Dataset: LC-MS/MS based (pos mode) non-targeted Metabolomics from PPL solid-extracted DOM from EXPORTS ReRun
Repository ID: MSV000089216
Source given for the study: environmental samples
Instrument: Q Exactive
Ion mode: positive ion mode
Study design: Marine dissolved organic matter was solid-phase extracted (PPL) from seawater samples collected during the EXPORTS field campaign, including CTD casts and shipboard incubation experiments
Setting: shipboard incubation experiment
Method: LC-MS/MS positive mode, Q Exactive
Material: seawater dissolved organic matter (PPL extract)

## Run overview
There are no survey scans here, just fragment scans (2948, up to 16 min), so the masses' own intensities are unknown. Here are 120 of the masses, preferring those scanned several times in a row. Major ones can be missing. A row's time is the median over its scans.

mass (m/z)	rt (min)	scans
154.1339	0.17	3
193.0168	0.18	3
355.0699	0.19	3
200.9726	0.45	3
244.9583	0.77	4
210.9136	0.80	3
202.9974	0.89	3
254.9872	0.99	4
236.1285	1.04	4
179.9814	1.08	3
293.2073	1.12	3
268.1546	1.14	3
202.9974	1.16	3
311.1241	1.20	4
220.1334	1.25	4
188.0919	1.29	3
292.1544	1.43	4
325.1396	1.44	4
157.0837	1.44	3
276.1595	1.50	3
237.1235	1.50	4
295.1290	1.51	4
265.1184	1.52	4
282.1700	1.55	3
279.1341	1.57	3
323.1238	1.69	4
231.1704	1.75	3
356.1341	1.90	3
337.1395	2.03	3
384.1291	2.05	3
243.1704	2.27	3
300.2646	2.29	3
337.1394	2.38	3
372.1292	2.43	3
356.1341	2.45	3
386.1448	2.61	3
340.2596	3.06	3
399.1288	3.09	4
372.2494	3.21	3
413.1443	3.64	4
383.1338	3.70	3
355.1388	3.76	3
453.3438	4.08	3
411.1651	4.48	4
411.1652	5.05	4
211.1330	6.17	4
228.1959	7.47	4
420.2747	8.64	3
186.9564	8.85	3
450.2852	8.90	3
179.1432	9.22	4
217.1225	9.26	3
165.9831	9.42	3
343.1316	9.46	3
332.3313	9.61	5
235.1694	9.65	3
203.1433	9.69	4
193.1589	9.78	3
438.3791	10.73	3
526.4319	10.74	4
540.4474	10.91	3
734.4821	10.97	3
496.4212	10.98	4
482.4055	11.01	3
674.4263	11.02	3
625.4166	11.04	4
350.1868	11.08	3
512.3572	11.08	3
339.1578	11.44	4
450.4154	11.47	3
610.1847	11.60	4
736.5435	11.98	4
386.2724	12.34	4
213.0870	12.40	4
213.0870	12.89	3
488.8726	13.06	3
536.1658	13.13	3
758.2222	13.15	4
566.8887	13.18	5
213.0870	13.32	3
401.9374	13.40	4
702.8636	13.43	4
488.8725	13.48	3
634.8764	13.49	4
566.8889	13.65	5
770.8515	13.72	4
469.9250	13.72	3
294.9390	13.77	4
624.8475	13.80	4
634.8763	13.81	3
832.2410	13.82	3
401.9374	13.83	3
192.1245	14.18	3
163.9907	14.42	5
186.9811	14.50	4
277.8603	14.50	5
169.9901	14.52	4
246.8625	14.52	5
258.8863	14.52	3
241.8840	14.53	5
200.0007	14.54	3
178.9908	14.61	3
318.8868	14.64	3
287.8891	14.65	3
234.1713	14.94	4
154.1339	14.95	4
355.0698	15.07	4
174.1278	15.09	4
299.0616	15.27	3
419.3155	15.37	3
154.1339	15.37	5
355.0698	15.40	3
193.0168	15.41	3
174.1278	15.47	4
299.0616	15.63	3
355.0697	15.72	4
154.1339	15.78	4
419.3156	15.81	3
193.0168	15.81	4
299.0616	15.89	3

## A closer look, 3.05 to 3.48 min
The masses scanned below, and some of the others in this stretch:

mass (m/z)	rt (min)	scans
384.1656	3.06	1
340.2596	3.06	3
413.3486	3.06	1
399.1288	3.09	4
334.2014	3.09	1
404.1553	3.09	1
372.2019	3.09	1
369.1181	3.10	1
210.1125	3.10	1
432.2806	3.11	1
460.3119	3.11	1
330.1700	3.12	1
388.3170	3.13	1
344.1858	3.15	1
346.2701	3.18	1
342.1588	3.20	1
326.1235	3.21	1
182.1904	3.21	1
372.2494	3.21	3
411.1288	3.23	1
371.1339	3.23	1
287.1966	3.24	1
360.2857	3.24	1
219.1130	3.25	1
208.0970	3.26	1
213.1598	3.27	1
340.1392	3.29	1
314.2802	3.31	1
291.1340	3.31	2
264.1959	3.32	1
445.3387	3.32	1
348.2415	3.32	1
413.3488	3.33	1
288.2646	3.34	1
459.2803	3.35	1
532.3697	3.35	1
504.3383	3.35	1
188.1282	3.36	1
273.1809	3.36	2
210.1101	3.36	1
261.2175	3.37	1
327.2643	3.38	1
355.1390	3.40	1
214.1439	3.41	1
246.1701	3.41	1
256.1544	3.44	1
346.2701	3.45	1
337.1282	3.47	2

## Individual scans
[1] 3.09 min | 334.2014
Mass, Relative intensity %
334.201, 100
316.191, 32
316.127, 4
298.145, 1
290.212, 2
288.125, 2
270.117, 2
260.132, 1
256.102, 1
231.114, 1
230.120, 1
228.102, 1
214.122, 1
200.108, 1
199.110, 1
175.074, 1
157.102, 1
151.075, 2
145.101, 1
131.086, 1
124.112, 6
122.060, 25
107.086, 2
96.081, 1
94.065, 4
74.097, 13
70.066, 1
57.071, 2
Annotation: Ion C19H28NO4+, likely [M+H]+ of C19H27NO4; structure open. (p = 0.74).
Peaks: 57.071 C4H9+ | 74.097 C4H12N+ | 94.065 C6H8N+ | 96.081 C6H10N+ | 107.086 C8H11+ | 122.060 C7H8NO+ | 124.112 C8H14N+ | 151.075 C9H11O2+ (loss of C10H17NO2) | 290.212 C18H28NO2+ (loss of CO2) | 316.191 C19H26NO3+ (loss of H2O) | 334.201 precursor

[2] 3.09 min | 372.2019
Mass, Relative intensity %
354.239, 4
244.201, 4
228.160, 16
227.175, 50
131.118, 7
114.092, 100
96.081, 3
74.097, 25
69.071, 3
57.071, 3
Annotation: Ion formula C18H30NO7+; adduct and structure open. Another ion of the same compound would help confirm this. (p = 0.90).
Peaks: 74.097 C4H12N+ | 114.092 C6H12NO+ | 228.160 C12H22NO3+ (loss of C6H8O4)

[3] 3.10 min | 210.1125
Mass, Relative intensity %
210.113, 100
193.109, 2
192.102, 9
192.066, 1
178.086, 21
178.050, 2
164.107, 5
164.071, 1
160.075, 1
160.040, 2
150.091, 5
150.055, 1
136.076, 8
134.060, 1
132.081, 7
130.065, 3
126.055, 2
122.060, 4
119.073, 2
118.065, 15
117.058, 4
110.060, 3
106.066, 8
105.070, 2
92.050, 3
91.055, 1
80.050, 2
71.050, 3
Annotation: Ion C11H16NO3+, likely [M+H]+ of C11H15NO3; structure open. (p = 0.72).
Peaks: 71.050 C4H7O+ (loss of C7H9NO2) | 80.050 C5H6N+ (loss of C6H10O3) | 91.055 C7H7+ (loss of C4H9NO3) | 92.050 C6H6N+ (loss of C5H10O3) | 105.070 C8H9+ (loss of C3H7NO3) | 106.066 C7H8N+ (loss of C4H8O3) | 110.060 C6H8NO+ (loss of C5H8O2) | 117.058 C8H7N+• | 118.065 C8H8N+ (loss of C3H8O3) | 122.060 C7H8NO+ (loss of C4H8O2) | 126.055 C6H8NO2+ (loss of C5H8O) | 130.065 C9H8N+ | 132.081 C9H10N+ (loss of C2H6O3) | 134.060 C8H8NO+ (loss of C3H8O2) | 136.076 C8H10NO+ (loss of C3H6O2) | 150.055 C8H8NO2+ (loss of C3H8O) | 150.091 C9H12NO+ (loss of C2H4O2) | 160.075 C10H10NO+ | 164.071 C9H10NO2+ (loss of C2H6O) | 164.107 C10H14NO+ (loss of CH2O2) | 178.086 C10H12NO2+ (loss of CH4O) | 192.102 C11H14NO2+ (loss of H2O) | 210.113 precursor
Chance of each structure for C11H15NO3 [M+H]+: methyl 5-(1-oxidopyridin-1-ium-3-yl)pentanoate, COC(=O)CCCCc1ccc[n+]([O-])c1 0.30 | something else 0.70

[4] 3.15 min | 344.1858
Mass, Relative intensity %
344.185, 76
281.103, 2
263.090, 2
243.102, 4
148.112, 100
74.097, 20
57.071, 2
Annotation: Ion formula C20H26NO4+; adduct and structure open. (p = 1.00).
Peaks: 74.097 C4H12N+ | 148.112 C10H14N+ (loss of C10H12O4) | 243.102 C15H15O3+ (loss of C5H11NO) | 344.185 precursor

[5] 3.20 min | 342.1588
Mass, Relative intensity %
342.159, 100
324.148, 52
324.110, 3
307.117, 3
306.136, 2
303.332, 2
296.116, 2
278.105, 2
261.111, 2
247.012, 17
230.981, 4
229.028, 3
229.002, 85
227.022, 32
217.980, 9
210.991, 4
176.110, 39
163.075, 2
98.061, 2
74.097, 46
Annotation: Neutral losses: H2O to 324.148. Small ions: 74.097 C4H12N+. No confident formula. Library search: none.

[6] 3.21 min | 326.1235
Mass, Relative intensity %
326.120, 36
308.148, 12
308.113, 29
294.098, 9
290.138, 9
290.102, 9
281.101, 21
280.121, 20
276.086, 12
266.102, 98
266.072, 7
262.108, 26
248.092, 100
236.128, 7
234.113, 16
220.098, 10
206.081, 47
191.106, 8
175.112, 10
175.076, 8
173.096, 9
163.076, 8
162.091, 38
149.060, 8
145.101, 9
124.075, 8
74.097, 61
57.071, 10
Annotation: Ion C15H20NO7+, likely [M+H]+ of C15H19NO7; structure open. (p = 0.84).
Peaks: 57.071 C4H9+ | 74.097 C4H12N+ | 124.075 C7H10NO+ | 145.101 C11H13+ (loss of C4H7NO7) | 149.060 C9H9O2+ (loss of C6H11NO5) | 162.091 C10H12NO+ (loss of C5H8O6) | 163.076 C10H11O2+ (loss of C5H9NO5) | 173.096 C12H13O+ (loss of C3H7NO6) | 175.076 C11H11O2+ (loss of C4H9NO5) | 175.112 C12H15O+ (loss of C3H5NO6) | 191.106 C12H15O2+ (loss of C3H5NO5) | 206.081 C11H12NO3+ (loss of C4H8O4) | 220.098 C12H14NO3+ (loss of C3H6O4) | 234.113 C13H16NO3+ (loss of C2H4O4) | 248.092 C13H14NO4+ (loss of C2H6O3) | 262.108 C14H16NO4+ (loss of CH2O2 + H2O) | 266.102 C13H16NO5+ (loss of C2H4O2) | 290.102 C15H16NO5+ (loss of 2 H2O) | 294.098 C14H16NO6+ (loss of CH4O) | 308.113 C15H18NO6+ (loss of H2O)

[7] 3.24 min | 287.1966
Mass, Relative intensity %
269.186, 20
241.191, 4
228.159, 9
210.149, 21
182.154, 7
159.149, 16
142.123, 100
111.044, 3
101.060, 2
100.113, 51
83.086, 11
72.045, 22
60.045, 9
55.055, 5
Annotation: Ion formula C14H27N2O4+; adduct and structure open. (p = 1.00).
Peaks: 55.055 C4H7+ | 60.045 C2H6NO+ | 72.045 C3H6NO+ | 83.086 C6H11+ | 100.113 C6H14N+ (loss of C8H13NO4) | 142.123 C8H16NO+ (loss of C6H11NO3) | 159.149 C8H19N2O+ (loss of C6H8O3) | 182.154 C11H20NO+ (loss of C3H7NO3) | 210.149 C12H20NO2+ (loss of C2H7NO2) | 228.159 C12H22NO3+ (loss of C2H5NO) | 269.186 C14H25N2O3+ (loss of H2O)

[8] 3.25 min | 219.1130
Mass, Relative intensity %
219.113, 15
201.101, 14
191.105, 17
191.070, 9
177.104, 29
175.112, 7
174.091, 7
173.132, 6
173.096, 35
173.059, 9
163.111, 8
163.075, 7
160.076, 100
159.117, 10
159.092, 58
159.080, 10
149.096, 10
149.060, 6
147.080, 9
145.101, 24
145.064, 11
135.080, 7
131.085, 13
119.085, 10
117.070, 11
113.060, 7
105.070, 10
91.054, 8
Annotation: Tentatively N-Acetylserotonin, CC(=O)NCCc1c[nH]c2ccc(O)cc12 or a related isomer (C12H14N2O2, [M+H]+). (p = 0.51). Likely class: Indoles and derivatives.
Peaks: 91.054 C7H7+ (loss of C5H8N2O2) | 105.070 C8H9+ (loss of C4H6N2O2) | 113.060 C6H9O2+ (loss of C6H6N2) | 117.070 C9H9+ (loss of C3H6N2O2) | 119.085 C9H11+ (loss of C3H4N2O2) | 131.085 C10H11+ (loss of C2H4N2O2) | 135.080 C9H11O+ (loss of C3H4N2O) | 145.064 C10H9O+ (loss of C2H6N2O) | 145.101 C11H13+ (loss of CH2N2O2) | 147.080 C10H11O+ (loss of C2H4N2O) | 149.060 C9H9O2+ (loss of C3H6N2) | 149.096 C10H13O+ (loss of C2H2N2O) | 159.092 C10H11N2+ (loss of C2H4O2) | 160.076 C10H10NO+ (loss of C2H5NO) | 163.075 C10H11O2+ (loss of C2H4N2) | 163.111 C11H15O+ (loss of CN2O) | 173.059 C11H9O2+ (loss of CH6N2) | 177.104 C10H13N2O+ (loss of C2H2O) | 219.113 precursor
Chance of each structure for C12H14N2O2 [M+H]+: N-Acetylserotonin, CC(=O)NCCc1c[nH]c2ccc(O)cc12 0.09 | N-[2-(2-oxo-1,3-dihydroindol-3-yl)ethyl]acetamide, CC(=O)NCCC1C(=O)Nc2ccccc21 0.09 | 1-acetyl-1,2,3,3a,8,8ahexahydropyrrolo[2,3-b]indol-3a-ol, CC(=O)N1CCC2(O)c3ccccc3NC12 0.04 | something else 0.78

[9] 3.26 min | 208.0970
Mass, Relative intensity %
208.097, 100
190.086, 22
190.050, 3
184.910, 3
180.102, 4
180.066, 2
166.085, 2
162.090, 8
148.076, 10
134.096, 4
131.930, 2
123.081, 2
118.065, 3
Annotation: Ion formula C11H14NO3+; adduct and structure open. (p = 1.00).
Peaks: 118.065 C8H8N+ (loss of C3H6O3) | 123.081 C8H11O+ (loss of C3H3NO2) | 134.096 C9H12N+ (loss of C2H2O3) | 148.076 C9H10NO+ (loss of C2H4O2) | 180.066 C9H10NO3+ (loss of C2H4) | 180.102 C10H14NO2+ (loss of CO) | 190.086 C11H12NO2+ (loss of H2O) | 208.097 precursor

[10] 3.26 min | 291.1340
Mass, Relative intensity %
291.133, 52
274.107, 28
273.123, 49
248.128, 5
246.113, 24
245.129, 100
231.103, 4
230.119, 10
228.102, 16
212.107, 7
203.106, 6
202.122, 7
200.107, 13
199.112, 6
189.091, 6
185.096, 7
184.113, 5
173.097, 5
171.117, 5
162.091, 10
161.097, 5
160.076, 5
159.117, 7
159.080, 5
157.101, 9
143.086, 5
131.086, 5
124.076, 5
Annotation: Ion formula C15H19N2O4+; adduct and structure open. (p = 0.99).
Peaks: 124.076 C7H10NO+ (loss of C8H9NO3) | 131.086 C10H11+ (loss of C5H8N2O4) | 143.086 C11H11+ (loss of C4H8N2O4) | 159.080 C11H11O+ (loss of C4H8N2O3) | 159.117 C12H15+ (loss of C3H4N2O4) | 160.076 C10H10NO+ (loss of C5H9NO3) | 161.097 C11H13O+ (loss of C4H6N2O3) | 162.091 C10H12NO+ (loss of C5H7NO3) | 171.117 C13H15+ (loss of C2H4N2O4) | 173.097 C12H13O+ (loss of C3H6N2O3) | 184.113 C13H14N+ (loss of C2H5NO4) | 185.096 C13H13O+ (loss of C2H6N2O3) | 189.091 C12H13O2+ (loss of C3H6N2O2) | 199.112 C14H15O+ (loss of CH4N2O3) | 200.107 C13H14NO+ (loss of C2H5NO3) | 203.106 C13H15O2+ (loss of C2H4N2O2) | 212.107 C14H14NO+ (loss of CH5NO3) | 228.102 C14H14NO2+ (loss of CH5NO2) | 230.119 C14H16NO2+ (loss of CH3NO2) | 231.103 C14H15O3+ (loss of CH4N2O) | 245.129 C14H17N2O2+ (loss of CH2O2) | 246.113 C14H16NO3+ (loss of CH3NO) | 248.128 C14H18NO3+ (loss of HNCO) | 273.123 C15H17N2O3+ (loss of H2O) | 291.133 precursor

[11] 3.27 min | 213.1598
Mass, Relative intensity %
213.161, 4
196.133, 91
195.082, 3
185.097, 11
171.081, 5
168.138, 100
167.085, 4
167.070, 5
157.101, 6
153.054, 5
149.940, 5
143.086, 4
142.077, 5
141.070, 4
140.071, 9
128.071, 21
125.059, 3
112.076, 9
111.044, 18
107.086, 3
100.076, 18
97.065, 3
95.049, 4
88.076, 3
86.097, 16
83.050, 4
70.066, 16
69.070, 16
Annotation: Ion formula C11H21N2O2+; adduct and structure open. (p = 1.00).
Peaks: 69.070 C5H9+ (loss of C6H12N2O2) | 70.066 C4H8N+ (loss of C7H13NO2) | 86.097 C5H12N+ (loss of C6H9NO2) | 95.049 C6H7O+ (loss of C5H14N2O) | 100.076 C5H10NO+ (loss of C6H11NO) | 111.044 C6H7O2+ (loss of C5H14N2) | 112.076 C6H10NO+ (loss of C5H11NO) | 128.071 C6H10NO2+ (loss of C5H11N) | 140.071 C7H10NO2+ (loss of C4H11N) | 168.138 C10H18NO+ (loss of CH3NO) | 196.133 C11H18NO2+ (loss of NH3) | 213.161 precursor

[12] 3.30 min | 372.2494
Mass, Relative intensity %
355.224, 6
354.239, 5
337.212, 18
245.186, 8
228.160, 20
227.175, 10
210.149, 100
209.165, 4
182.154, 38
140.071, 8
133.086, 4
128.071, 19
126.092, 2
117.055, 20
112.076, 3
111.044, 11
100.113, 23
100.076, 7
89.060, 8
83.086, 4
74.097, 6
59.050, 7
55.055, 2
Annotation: Ion formula C18H34N3O5+; adduct and structure open. (p = 0.99).
Peaks: 59.050 C3H7O+ | 74.097 C4H12N+ | 83.086 C6H11+ | 100.076 C5H10NO+ | 100.113 C6H14N+ | 111.044 C6H7O2+ | 117.055 C5H9O3+ | 128.071 C6H10NO2+ | 140.071 C7H10NO2+ | 182.154 C11H20NO+ (loss of C7H14N2O4) | 209.165 C12H21N2O+ (loss of C6H13NO4) | 210.149 C12H20NO2+ (loss of C6H14N2O3) | 227.175 C12H23N2O2+ (loss of C6H11NO3) | 228.160 C12H22NO3+ (loss of C6H12N2O2) | 245.186 C12H25N2O3+ (loss of C6H9NO2) | 337.212 C18H29N2O4+ (loss of H2O + NH3) | 355.224 C18H31N2O5+ (loss of NH3)

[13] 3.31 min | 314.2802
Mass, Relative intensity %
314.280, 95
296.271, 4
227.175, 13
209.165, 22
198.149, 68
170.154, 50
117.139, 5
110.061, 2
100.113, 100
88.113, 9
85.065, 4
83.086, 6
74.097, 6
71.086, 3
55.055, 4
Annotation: Ion C17H36N3O2+, likely [M+H]+ of C17H35N3O2; structure open. (p = 0.98).
Peaks: 55.055 C4H7+ | 74.097 C4H12N+ | 83.086 C6H11+ | 85.065 C5H9O+ | 88.113 C5H14N+ | 100.113 C6H14N+ | 117.139 C6H17N2+ (loss of C11H19NO2) | 170.154 C10H20NO+ (loss of C7H16N2O) | 198.149 C11H20NO2+ (loss of C6H16N2) | 227.175 C12H23N2O2+ (loss of C5H13N) | 296.271 C17H34N3O+ (loss of H2O) | 314.280 precursor
Chance of each structure for C17H35N3O2 [M+H]+: CCCCCNC(=O)CCCCC(=O)NCCCCCCN (in silico) 0.20 | something else 0.80

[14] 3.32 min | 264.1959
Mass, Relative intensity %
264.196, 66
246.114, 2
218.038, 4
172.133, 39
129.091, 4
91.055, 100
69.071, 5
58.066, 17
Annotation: Ion C16H26NO2+, likely [M]+ of C16H26NO2; structure open. (p = 0.92).
Peaks: 58.066 C3H8N+ | 69.071 C5H9+ (loss of C11H17NO2) | 91.055 C7H7+ (loss of C9H19NO2) | 129.091 C7H13O2+ (loss of C9H13N) | 172.133 C9H18NO2+ (loss of C7H8) | 264.196 precursor
Chance of each structure: COC(=O)CCCCC[N+](C)(C)Cc1ccccc1 as [M]+ (in silico) 0.21 | methyl 6-[benzyl(ethyl)amino]hexanoate, CCN(CCCCCC(=O)OC)Cc1ccccc1 as [M+H]+ 0.09 | something else 0.70

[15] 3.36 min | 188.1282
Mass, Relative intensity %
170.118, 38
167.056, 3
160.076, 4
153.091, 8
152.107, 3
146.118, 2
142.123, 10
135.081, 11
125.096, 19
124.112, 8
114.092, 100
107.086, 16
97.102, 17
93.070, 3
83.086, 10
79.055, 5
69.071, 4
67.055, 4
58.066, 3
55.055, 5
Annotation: Ion formula C9H18NO3+; adduct and structure open. (p = 1.00).
Peaks: 55.055 C4H7+ (loss of C5H11NO3) | 69.071 C5H9+ (loss of C4H9NO3) | 79.055 C6H7+ | 83.086 C6H11+ (loss of C3H7NO3) | 97.102 C7H13+ (loss of C2H5NO3) | 107.086 C8H11+ | 114.092 C6H12NO+ (loss of C3H6O2) | 124.112 C8H14N+ (loss of CH2O2 + H2O) | 125.096 C8H13O+ (loss of CH5NO2) | 135.081 C9H11O+ (loss of 2 H2O + NH3) | 142.123 C8H16NO+ (loss of CH2O2) | 153.091 C9H13O2+ (loss of H2O + NH3) | 170.118 C9H16NO2+ (loss of H2O)

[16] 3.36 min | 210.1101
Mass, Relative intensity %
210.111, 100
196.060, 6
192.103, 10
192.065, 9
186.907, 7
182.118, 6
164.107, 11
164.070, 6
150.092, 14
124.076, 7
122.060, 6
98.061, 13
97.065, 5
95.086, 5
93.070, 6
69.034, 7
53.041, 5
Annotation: Ion formula C9H17NNaO3+; adduct and structure open. Another ion of the same compound would help confirm this. (p = 0.98).
Peaks: 69.034 C4H5O+ (loss of C5H12NNaO2) | 93.070 C7H9+ | 95.086 C7H11+ (loss of C2H6NNaO3) | 97.065 C6H9O+ (loss of C3H8NNaO2) | 98.061 C5H8NO+ (loss of C4H9NaO2) | 122.060 C7H8NO+ | 124.076 C7H10NO+ | 150.092 C9H12NO+ | 164.070 C7H11NNaO2+ (loss of C2H6O) | 210.111 precursor

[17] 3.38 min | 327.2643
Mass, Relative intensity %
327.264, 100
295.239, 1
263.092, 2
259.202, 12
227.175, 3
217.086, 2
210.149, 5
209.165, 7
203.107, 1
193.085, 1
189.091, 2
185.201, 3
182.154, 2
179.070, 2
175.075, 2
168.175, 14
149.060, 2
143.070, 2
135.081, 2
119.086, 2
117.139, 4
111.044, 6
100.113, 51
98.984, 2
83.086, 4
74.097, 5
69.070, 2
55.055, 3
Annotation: Ion C18H35N2O3+, likely [M+H]+ of C18H34N2O3; structure open. (p = 0.96).
Peaks: 55.055 C4H7+ | 69.070 C5H9+ | 74.097 C4H12N+ | 83.086 C6H11+ | 100.113 C6H14N+ | 111.044 C6H7O2+ | 117.139 C6H17N2+ | 168.175 C11H22N+ (loss of C7H13NO3) | 185.201 C11H25N2+ (loss of C7H10O3) | 209.165 C12H21N2O+ (loss of C6H14O2) | 210.149 C12H20NO2+ (loss of C6H15NO) | 227.175 C12H23N2O2+ (loss of C6H12O) | 259.202 C13H27N2O3+ (loss of C5H8) | 327.264 precursor

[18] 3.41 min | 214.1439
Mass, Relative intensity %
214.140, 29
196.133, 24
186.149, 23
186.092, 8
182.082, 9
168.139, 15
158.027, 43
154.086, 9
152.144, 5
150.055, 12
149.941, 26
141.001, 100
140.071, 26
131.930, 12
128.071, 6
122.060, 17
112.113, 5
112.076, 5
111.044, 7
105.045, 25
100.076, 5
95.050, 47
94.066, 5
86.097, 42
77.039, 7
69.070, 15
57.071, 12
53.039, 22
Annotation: Ion formula C11H20NO3+; adduct and structure open.

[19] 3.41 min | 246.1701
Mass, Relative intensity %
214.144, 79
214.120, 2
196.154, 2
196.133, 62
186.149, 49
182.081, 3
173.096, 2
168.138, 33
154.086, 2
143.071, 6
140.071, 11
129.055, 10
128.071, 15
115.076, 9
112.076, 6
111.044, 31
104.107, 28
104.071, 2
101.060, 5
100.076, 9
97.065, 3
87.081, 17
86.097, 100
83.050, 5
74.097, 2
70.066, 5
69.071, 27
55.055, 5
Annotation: Ion formula C12H24NO4+; adduct and structure open. (p = 1.00).
Peaks: 55.055 C4H7+ (loss of C8H17NO4) | 69.071 C5H9+ (loss of C7H15NO4) | 70.066 C4H8N+ (loss of C8H16O4) | 83.050 C5H7O+ (loss of C7H17NO3) | 86.097 C5H12N+ (loss of C7H12O4) | 87.081 C5H11O+ (loss of C7H13NO3) | 100.076 C5H10NO+ (loss of C7H14O3) | 101.060 C5H9O2+ (loss of C7H15NO2) | 104.107 C5H14NO+ (loss of C7H10O3) | 111.044 C6H7O2+ | 112.076 C6H10NO+ (loss of C6H14O3) | 115.076 C6H11O2+ (loss of C6H13NO2) | 128.071 C6H10NO2+ (loss of C6H14O2) | 129.055 C6H9O3+ (loss of C6H15NO) | 143.071 C7H11O3+ (loss of C5H13NO) | 168.138 C10H18NO+ (loss of C2H6O3) | 186.149 C10H20NO2+ (loss of C2H4O2) | 196.133 C11H18NO2+ | 214.144 C11H20NO3+ (loss of CH4O)

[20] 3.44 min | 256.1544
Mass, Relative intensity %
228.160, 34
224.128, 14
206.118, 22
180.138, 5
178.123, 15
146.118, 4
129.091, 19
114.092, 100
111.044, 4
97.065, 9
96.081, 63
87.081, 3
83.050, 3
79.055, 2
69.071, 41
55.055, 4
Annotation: Ion formula C13H22NO4+; adduct and structure open. (p = 1.00).
Peaks: 69.071 C5H9+ (loss of C8H13NO4) | 96.081 C6H10N+ (loss of C7H12O4) | 97.065 C6H9O+ (loss of C7H13NO3) | 114.092 C6H12NO+ (loss of C7H10O3) | 129.091 C7H13O2+ (loss of C6H9NO2) | 146.118 C7H16NO2+ (loss of C6H6O2) | 178.123 C11H16NO+ (loss of C2H6O3) | 180.138 C11H18NO+ (loss of C2H4O3) | 206.118 C12H16NO2+ | 224.128 C12H18NO3+ (loss of CH4O) | 228.160 C12H22NO3+ (loss of CO)

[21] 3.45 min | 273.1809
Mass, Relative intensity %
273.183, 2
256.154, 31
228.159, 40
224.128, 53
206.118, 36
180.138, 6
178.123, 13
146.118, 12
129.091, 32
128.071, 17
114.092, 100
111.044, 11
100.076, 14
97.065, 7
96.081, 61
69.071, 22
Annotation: Ion C13H25N2O4+, likely [M+H]+ of C13H24N2O4; structure open. (p = 0.97).
Peaks: 69.071 C5H9+ | 96.081 C6H10N+ (loss of C7H15NO4) | 97.065 C6H9O+ (loss of C7H16N2O3) | 100.076 C5H10NO+ (loss of C8H15NO3) | 111.044 C6H7O2+ (loss of C7H18N2O2) | 114.092 C6H12NO+ (loss of C7H13NO3) | 128.071 C6H10NO2+ (loss of C7H15NO2) | 129.091 C7H13O2+ (loss of C6H12N2O2) | 146.118 C7H16NO2+ (loss of C6H9NO2) | 178.123 C11H16NO+ | 180.138 C11H18NO+ (loss of C2H7NO3) | 206.118 C12H16NO2+ | 224.128 C12H18NO3+ | 228.159 C12H22NO3+ (loss of CH3NO) | 256.154 C13H22NO4+ (loss of NH3) | 273.183 precursor
Chance of each structure for C13H24N2O4 [M+H]+: COC(=O)CCCCCNC(=O)CCCCC(N)=O (in silico) 0.19 | something else 0.81

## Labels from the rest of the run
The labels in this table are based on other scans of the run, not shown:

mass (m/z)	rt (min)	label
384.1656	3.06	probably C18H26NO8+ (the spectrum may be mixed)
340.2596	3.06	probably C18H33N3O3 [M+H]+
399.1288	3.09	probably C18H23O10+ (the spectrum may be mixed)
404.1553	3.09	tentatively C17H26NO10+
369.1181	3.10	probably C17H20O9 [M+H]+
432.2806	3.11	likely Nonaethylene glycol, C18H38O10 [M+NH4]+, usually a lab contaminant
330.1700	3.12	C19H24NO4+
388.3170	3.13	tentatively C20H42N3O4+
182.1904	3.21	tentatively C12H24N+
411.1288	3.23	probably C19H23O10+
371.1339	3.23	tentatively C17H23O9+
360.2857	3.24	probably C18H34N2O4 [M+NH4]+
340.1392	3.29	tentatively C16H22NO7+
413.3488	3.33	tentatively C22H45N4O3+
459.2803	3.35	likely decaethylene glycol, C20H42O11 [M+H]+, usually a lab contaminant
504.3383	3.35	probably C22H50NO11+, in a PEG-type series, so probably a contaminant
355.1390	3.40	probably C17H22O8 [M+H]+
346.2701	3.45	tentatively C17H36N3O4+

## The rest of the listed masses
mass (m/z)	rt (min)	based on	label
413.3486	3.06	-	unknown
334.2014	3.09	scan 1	probably C19H27NO4 [M+H]+
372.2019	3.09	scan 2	probably C18H30NO7+
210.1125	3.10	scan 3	probably C11H15NO3 [M+H]+
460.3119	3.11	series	likely an ethoxylated polymer, one of a series with steps of C2H4O
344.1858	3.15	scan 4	C20H26NO4+
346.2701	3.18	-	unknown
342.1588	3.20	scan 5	unknown
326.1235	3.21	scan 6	probably C15H19NO7 [M+H]+
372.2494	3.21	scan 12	C18H34N3O5+
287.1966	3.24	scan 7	C14H27N2O4+
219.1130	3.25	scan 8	tentatively N-Acetylserotonin or an isomer, C12H14N2O2 [M+H]+
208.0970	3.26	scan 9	C11H14NO3+
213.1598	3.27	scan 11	C11H21N2O2+
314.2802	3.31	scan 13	probably C17H35N3O2 [M+H]+
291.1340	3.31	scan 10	C15H19N2O4+
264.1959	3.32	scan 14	probably C16H26NO2 [M]+
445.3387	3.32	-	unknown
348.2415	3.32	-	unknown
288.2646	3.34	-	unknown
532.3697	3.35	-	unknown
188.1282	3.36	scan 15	C9H18NO3+
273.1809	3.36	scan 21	probably C13H24N2O4 [M+H]+
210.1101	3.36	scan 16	probably C9H17NNaO3+
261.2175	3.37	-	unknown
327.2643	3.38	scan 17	probably C18H34N2O3 [M+H]+
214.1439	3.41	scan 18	probably C11H20NO3+
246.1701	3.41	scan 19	C12H24NO4+
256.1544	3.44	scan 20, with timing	probably [M+H-NH3]+ of the molecule that gives 273.1809 (C13H24N2O4)
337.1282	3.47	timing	probably [M+H-H2O]+ of the molecule that gives 355.1390 (C17H22O8)

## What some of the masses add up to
- At 3.36 min, 2 masses probably come from one molecule, C13H24N2O4: 273.1809 [M+H]+ and 256.1544 [M+H-NH3]+.
- At 3.40 min, 2 masses probably come from one molecule, C17H22O8: 355.1390 [M+H]+ and 337.1282 [M+H-H2O]+.